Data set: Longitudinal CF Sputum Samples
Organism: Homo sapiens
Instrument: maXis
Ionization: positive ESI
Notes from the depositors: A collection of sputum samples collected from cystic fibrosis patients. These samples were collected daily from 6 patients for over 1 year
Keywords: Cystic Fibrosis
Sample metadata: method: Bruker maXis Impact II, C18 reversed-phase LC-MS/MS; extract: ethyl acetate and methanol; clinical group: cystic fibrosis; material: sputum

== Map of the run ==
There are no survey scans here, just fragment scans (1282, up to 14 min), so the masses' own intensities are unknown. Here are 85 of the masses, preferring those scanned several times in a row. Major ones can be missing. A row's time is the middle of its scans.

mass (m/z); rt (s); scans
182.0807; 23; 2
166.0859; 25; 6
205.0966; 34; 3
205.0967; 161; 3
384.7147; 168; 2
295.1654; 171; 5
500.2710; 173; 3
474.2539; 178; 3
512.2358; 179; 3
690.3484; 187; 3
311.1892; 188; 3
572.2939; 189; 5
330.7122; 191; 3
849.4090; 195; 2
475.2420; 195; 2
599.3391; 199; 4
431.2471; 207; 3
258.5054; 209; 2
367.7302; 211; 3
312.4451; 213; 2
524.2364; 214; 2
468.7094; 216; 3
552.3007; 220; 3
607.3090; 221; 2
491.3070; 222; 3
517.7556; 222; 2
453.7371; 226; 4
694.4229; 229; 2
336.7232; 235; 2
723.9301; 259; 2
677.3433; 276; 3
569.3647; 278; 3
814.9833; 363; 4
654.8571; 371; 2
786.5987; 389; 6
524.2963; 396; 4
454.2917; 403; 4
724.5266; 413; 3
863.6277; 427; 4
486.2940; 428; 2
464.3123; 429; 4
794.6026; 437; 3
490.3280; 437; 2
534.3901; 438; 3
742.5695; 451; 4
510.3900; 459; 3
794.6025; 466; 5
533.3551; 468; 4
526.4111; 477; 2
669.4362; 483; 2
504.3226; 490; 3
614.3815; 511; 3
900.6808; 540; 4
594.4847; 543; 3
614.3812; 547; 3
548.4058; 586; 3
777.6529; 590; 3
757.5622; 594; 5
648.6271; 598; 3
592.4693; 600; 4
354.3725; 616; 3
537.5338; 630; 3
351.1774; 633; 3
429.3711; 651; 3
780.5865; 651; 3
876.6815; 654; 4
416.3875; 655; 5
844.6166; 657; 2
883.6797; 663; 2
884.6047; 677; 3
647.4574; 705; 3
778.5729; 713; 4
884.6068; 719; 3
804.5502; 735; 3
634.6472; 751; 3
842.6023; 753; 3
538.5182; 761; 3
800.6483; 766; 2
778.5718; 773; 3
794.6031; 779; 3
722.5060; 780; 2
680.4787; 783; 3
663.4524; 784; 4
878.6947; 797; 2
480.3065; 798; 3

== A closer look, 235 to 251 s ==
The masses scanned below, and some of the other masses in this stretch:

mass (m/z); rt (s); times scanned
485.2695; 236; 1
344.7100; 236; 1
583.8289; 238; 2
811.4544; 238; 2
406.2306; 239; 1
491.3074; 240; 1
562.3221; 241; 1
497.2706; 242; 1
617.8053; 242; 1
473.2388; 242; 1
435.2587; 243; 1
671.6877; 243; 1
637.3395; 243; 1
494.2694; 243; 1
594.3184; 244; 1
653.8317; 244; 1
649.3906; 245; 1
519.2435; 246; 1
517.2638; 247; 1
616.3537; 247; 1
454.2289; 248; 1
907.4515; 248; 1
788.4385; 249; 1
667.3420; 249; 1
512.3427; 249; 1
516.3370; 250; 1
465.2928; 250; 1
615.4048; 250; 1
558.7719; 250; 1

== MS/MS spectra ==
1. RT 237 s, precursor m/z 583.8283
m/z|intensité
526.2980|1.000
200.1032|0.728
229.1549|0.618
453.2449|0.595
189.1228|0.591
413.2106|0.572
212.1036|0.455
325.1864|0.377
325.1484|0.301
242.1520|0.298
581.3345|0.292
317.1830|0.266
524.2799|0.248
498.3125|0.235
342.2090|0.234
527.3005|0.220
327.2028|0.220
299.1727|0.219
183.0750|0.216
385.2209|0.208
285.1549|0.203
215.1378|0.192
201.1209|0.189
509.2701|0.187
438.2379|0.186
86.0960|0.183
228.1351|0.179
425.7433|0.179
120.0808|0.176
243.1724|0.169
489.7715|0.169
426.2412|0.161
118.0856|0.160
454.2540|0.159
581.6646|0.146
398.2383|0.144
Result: Small ions: 120.0808 C8H10N+, 118.0856 C5H12NO2+, 86.0960 C5H12N+. Commonly read as 120.0808 (phenylalanine immonium), 86.0960 (leucine or isoleucine immonium), though other structures fit.

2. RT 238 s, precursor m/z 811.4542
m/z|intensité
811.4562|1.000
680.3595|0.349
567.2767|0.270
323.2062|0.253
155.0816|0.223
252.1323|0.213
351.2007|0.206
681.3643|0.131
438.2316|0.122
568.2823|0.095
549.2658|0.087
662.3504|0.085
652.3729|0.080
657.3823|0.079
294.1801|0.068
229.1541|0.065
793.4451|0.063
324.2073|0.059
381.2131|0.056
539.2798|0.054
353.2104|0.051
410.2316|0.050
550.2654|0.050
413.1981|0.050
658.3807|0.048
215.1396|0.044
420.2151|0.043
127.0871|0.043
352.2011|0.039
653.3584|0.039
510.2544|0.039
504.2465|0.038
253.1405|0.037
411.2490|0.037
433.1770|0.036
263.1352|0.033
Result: Tentative composition C37H63N8O12+. (p = 0.59).
Fragment ions: 127.0871 C6H11N2O+; 155.0816 C7H11N2O2+; 215.1396 C10H19N2O3+; 229.1541 C11H21N2O3+; 252.1323 C10H16N6O2+•; 253.1405 C10H17N6O2+; 294.1801 C15H24N3O3+; 351.2007 C16H31O8+; 353.2104 C23H29O3+; 410.2316 C25H32NO4+; 550.2654 C28H40NO10+; 567.2767 C25H39N6O9+; 652.3729 C28H54N5O12+; 680.3595 C31H50N7O10+; 793.4451 C37H61N8O11+ (H2O lost); 811.4562 C37H63N8O12+ (precursor)

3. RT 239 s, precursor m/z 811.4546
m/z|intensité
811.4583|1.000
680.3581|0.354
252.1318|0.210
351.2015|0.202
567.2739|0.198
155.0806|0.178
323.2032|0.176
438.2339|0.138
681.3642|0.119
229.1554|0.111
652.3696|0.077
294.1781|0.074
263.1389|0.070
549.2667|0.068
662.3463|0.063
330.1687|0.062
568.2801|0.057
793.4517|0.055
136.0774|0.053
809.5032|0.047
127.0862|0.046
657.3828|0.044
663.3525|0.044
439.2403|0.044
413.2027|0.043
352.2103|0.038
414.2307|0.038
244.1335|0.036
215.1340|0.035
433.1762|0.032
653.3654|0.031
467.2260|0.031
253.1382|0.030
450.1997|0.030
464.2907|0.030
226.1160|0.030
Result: Tentative composition C37H63N8O12+. (p = 0.59).
Fragment ions: 127.0862 C6H11N2O+; 155.0806 C7H11N2O2+; 244.1335 C15H18NO2+; 253.1382 C9H21N2O6+; 263.1389 C14H19N2O3+; 323.2032 C11H27N6O5+; 330.1687 C19H24NO4+; 414.2307 C13H32N7O8+; 464.2907 C28H38N3O3+; 662.3463 C28H50N6O12+•; 663.3525 C28H51N6O12+; 680.3581 C31H50N7O10+; 811.4583 C37H63N8O12+ (precursor)

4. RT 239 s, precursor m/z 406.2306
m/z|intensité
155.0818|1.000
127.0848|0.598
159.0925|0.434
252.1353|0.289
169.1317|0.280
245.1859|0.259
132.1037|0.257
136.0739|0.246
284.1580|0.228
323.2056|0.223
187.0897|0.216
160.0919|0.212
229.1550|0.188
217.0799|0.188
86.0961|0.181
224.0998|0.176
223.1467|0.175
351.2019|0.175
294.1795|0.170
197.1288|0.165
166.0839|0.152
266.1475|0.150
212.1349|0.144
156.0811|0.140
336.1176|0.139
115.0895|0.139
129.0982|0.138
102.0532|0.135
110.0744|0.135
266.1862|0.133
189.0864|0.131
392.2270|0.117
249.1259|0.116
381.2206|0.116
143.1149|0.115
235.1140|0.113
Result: Small ions: 156.0811 C11H10N+, 155.0818 C7H11N2O2+, 86.0961 C5H12N+. Commonly read as 86.0961 (leucine or isoleucine immonium), though other structures fit.

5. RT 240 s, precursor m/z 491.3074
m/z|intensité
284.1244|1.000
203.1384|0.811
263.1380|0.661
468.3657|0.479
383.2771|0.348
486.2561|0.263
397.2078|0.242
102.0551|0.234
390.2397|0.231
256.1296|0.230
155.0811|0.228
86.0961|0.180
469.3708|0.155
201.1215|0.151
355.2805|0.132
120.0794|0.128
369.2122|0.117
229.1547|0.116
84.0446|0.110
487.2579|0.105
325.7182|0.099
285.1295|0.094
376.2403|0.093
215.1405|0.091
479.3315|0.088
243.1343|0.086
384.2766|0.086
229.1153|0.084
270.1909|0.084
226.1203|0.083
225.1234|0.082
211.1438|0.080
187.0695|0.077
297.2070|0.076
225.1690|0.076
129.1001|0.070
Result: Small ions: 155.0811 C7H11N2O2+, 102.0551 C4H8NO2+, 86.0961 C5H12N+, 84.0446 C4H6NO+. Commonly read as 86.0961 (leucine or isoleucine immonium), though other structures fit.

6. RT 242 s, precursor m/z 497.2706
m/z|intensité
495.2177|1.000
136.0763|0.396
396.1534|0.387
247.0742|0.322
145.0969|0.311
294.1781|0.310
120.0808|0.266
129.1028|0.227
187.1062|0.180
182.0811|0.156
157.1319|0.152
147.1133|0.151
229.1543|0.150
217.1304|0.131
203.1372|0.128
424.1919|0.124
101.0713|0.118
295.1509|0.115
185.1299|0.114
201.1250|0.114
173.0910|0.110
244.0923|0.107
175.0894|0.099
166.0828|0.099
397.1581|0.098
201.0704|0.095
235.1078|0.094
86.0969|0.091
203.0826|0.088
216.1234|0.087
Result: Small ions: 145.0969 C6H13N2O2+, 120.0808 C8H10N+, 101.0713 C4H9N2O+, 86.0969 C5H12N+. Commonly read as 120.0808 (phenylalanine immonium), though other structures fit.

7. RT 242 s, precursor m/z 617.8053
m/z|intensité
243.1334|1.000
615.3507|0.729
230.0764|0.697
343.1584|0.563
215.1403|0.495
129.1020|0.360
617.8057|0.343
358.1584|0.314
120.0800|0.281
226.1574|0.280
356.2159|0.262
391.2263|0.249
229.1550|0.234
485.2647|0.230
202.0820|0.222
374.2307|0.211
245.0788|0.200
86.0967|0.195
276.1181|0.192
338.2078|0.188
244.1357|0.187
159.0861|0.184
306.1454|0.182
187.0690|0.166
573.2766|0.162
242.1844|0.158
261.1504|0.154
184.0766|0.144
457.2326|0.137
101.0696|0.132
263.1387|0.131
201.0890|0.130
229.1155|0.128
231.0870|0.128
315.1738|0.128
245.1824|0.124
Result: Small ions: 129.1020 C6H13N2O+, 120.0800 C8H10N+, 86.0967 C5H12N+. Commonly read as 120.0800 (phenylalanine immonium), 86.0967 (leucine or isoleucine immonium), though other structures fit.

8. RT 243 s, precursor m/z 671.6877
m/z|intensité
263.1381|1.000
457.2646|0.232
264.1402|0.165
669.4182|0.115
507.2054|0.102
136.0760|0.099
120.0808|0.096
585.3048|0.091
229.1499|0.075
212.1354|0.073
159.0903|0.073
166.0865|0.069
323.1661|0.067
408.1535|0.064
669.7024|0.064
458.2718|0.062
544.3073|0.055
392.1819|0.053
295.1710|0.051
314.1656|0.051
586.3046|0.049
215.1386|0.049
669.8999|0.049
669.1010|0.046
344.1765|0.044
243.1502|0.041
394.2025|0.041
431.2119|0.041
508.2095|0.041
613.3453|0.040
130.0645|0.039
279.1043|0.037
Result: Small ions: 166.0865 C9H12NO2+, 136.0760 C8H10NO+, 120.0808 C8H10N+.

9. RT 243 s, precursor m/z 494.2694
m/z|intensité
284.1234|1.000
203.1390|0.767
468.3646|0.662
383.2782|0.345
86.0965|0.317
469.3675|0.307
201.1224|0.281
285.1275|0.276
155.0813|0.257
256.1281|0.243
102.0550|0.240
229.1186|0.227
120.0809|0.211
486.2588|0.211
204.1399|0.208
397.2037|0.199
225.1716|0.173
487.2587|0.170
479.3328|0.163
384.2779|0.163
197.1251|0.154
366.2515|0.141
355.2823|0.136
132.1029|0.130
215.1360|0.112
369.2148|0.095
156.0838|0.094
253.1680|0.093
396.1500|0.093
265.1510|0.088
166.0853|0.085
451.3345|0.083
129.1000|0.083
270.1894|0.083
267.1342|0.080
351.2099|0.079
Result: Small ions: 155.0813 C7H11N2O2+, 120.0809 C8H10N+, 102.0550 C4H8NO2+, 86.0965 C5H12N+. Commonly read as 120.0809 (phenylalanine immonium), 86.0965 (leucine or isoleucine immonium), though other structures fit.

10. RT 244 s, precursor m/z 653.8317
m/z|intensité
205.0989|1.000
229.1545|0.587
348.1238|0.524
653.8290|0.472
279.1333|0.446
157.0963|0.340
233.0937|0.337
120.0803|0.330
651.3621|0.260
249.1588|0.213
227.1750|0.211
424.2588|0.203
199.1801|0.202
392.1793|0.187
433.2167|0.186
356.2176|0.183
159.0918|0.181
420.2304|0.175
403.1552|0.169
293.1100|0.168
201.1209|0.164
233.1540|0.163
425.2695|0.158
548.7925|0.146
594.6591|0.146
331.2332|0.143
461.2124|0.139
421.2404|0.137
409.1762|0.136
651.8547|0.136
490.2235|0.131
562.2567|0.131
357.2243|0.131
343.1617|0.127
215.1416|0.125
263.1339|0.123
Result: Small ions: 159.0918 C10H11N2+, 120.0803 C8H10N+. Commonly read as 159.0918 (tryptophan immonium), 120.0803 (phenylalanine immonium), though other structures fit.

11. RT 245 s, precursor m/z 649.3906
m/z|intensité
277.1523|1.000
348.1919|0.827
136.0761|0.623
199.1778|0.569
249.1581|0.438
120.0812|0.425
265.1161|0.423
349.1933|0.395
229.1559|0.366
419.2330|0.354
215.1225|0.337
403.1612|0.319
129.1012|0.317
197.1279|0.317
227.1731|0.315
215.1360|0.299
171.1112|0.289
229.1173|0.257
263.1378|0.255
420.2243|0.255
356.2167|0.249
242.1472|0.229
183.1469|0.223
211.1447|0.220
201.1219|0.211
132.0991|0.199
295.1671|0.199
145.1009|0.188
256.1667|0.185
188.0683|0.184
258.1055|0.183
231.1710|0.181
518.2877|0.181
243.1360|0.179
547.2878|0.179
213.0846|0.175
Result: [M+H]+ of C32H52N6O8; a weak lead is CC(C)CC(NC(=O)C(NC(=O)C(C)NC(=O)C(C)NC(=O)C(CC(C)C)NC(=O)C(N)Cc1ccc(O)cc1)C(C)C)C(=O)O or something close to it. (p = 0.51).
Structure candidates for C32H52N6O8 [M+H]+, most likely first: 0.20 CC(C)CC(NC(=O)C(NC(=O)C(C)NC(=O)C(C)NC(=O)C(CC(C)C)NC(=O)C(N)Cc1ccc(O)cc1)C(C)C)C(=O)O; 0.80 none of these
Fragment ions: 120.0812 C8H10N+; 129.1012 C6H13N2O+; 136.0761 C8H10NO+; 145.1009 C11H13+; 197.1279 C10H17N2O2+; 211.1447 C11H19N2O2+; 229.1173 C10H17N2O4+; 231.1710 C11H23N2O3+; 243.1360 C14H17N3O+•; 249.1581 C12H19N5O+•; 263.1378 C14H19N2O3+; 295.1671 C16H19N6+; 348.1919 C18H26N3O4+; 356.2167 C17H30N3O5+; 403.1612 C19H23N4O6+; 420.2243 C20H30N5O5+; 547.2878 C26H39N6O7+

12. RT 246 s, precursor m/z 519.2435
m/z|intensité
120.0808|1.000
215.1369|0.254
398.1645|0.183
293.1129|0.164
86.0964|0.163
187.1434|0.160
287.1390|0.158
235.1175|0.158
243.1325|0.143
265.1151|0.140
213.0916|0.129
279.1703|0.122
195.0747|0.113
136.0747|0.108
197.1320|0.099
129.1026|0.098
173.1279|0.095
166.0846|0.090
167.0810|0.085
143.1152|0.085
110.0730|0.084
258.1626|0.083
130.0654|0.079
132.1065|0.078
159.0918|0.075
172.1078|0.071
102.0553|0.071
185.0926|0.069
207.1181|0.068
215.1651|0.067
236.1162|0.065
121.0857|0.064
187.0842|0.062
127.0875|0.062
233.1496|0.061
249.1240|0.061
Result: Small ions: 172.1078 C7H14N3O2+, 159.0918 C10H11N2+, 130.0654 C9H8N+, 129.1026 C6H13N2O+, 120.0808 C8H10N+, 102.0553 C4H8NO2+, 86.0964 C5H12N+. Commonly read as 120.0808 (phenylalanine immonium), 86.0964 (leucine or isoleucine immonium), though other structures fit.

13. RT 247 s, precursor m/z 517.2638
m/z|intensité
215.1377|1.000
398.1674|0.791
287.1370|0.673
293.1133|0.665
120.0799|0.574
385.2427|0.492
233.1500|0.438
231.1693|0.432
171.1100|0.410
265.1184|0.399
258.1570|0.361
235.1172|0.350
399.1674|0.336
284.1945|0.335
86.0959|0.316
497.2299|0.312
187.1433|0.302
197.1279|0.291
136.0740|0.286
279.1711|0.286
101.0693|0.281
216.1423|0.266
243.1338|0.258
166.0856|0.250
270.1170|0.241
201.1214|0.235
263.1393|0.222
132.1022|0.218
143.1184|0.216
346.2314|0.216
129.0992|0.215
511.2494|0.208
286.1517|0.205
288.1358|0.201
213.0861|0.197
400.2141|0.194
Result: Small ions: 143.1184 C7H15N2O+, 132.1022 C6H14NO2+, 86.0959 C5H12N+. Commonly read as 86.0959 (leucine or isoleucine immonium), though other structures fit.

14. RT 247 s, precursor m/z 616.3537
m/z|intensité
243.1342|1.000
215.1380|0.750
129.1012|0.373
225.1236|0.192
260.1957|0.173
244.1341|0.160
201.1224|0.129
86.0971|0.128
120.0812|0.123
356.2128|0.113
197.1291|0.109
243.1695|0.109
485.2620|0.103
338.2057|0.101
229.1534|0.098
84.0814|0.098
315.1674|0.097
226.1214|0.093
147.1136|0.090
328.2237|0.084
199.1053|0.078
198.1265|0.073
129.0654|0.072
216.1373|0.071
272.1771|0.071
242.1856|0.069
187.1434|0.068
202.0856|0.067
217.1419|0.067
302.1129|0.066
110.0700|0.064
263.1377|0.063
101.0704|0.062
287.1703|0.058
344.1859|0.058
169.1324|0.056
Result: Tentative composition C28H50N5O10+. (p = 0.62).
Fragment ions: 84.0814 C5H10N+; 86.0971 C5H12N+; 101.0704 C4H9N2O+; 120.0812 C8H10N+; 129.0654 C5H9N2O2+; 129.1012 C6H13N2O+; 147.1136 C6H15N2O2+; 169.1324 C9H17N2O+; 187.1434 C9H19N2O2+; 197.1291 C10H17N2O2+; 198.1265 C14H16N+; 201.1224 C9H17N2O3+; 202.0856 C12H12NO2+; 215.1380 C10H19N2O3+; 216.1373 C14H18NO+; 225.1236 C11H17N2O3+; 242.1856 C12H24N3O2+; 243.1342 C11H19N2O4+; 243.1695 C12H23N2O3+; 260.1957 C12H26N3O3+; 287.1703 C12H23N4O4+; 302.1129 C15H16N3O4+; 328.2237 C16H30N3O4+; 338.2057 C17H28N3O4+; 356.2128 C12H30N5O7+

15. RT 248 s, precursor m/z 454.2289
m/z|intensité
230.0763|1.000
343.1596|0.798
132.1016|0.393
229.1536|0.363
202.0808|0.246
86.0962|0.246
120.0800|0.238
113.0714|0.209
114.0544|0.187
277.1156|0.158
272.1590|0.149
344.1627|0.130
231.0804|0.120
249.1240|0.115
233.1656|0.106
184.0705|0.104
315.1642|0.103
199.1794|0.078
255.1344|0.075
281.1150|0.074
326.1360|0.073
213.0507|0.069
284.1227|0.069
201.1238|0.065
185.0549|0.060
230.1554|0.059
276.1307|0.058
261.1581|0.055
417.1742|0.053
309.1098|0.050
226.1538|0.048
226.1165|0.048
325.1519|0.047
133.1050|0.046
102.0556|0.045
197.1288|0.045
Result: Small ions: 132.1016 C6H14NO2+, 120.0800 C8H10N+, 114.0544 C5H8NO2+, 113.0714 C5H9N2O+, 86.0962 C5H12N+. Commonly read as 120.0800 (phenylalanine immonium), though other structures fit.

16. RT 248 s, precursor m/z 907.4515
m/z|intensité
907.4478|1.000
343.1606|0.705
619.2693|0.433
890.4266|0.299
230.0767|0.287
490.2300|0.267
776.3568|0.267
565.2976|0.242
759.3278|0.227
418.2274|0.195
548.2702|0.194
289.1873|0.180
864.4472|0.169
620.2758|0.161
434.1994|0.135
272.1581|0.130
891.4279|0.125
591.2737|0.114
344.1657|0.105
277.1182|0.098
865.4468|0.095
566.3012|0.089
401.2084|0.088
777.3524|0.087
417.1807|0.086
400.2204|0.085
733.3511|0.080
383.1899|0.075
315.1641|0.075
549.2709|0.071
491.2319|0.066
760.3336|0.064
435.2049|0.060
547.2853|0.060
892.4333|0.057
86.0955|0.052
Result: Precursor loses NH3 to 890.4266, HNCO to 864.4472.

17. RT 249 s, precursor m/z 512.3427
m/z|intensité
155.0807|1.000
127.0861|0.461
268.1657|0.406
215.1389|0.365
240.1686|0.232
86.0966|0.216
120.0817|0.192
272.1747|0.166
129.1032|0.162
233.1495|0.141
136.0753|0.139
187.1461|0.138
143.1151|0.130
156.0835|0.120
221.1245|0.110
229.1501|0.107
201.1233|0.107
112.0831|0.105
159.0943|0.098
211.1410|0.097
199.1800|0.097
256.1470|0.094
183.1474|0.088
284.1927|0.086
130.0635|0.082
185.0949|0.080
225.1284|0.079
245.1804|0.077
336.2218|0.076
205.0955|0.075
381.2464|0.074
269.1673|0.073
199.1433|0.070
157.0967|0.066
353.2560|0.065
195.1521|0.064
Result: Likely formula C25H45N5O6 ([M+H]+, ion C25H46N5O6+). (p = 0.71).
Fragment ions: 86.0966 C5H12N+; 127.0861 C6H11N2O+; 136.0753 C8H10NO+; 155.0807 C7H11N2O2+; 157.0967 C7H13N2O2+; 199.1433 C10H19N2O2+; 199.1800 C11H23N2O+; 201.1233 C9H17N2O3+; 215.1389 C10H19N2O3+; 221.1245 C7H17N4O4+; 233.1495 C10H21N2O4+; 268.1657 C13H22N3O3+; 272.1747 C16H22N3O+; 284.1927 C9H26N5O5+

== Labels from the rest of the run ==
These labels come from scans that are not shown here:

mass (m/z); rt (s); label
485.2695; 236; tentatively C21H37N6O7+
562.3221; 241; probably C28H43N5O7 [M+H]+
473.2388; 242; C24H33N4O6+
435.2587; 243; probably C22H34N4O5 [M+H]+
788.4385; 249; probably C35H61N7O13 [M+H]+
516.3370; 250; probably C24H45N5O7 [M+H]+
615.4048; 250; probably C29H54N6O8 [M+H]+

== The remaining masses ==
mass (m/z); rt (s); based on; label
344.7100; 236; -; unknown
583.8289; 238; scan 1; unknown
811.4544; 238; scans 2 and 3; tentatively C37H63N8O12+
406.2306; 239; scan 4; unknown
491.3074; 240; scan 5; unknown
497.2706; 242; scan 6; unknown
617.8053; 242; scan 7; unknown
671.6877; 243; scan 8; unknown
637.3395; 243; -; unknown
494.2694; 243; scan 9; unknown
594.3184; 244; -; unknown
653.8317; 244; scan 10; unknown
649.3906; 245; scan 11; tentatively CC(C)CC(NC(=O)C(NC(=O)C(C)NC(=O)C(C)NC(=O)C(CC(C)C)NC(=O)C(N)Cc1ccc(O)cc1)C(C)C)C(=O)O or an isomer, C32H52N6O8 [M+H]+
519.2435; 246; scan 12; unknown
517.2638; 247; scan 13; unknown
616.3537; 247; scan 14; tentatively C28H50N5O10+
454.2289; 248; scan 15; unknown
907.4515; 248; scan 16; unknown
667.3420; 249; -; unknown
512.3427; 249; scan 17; probably C25H45N5O6 [M+H]+
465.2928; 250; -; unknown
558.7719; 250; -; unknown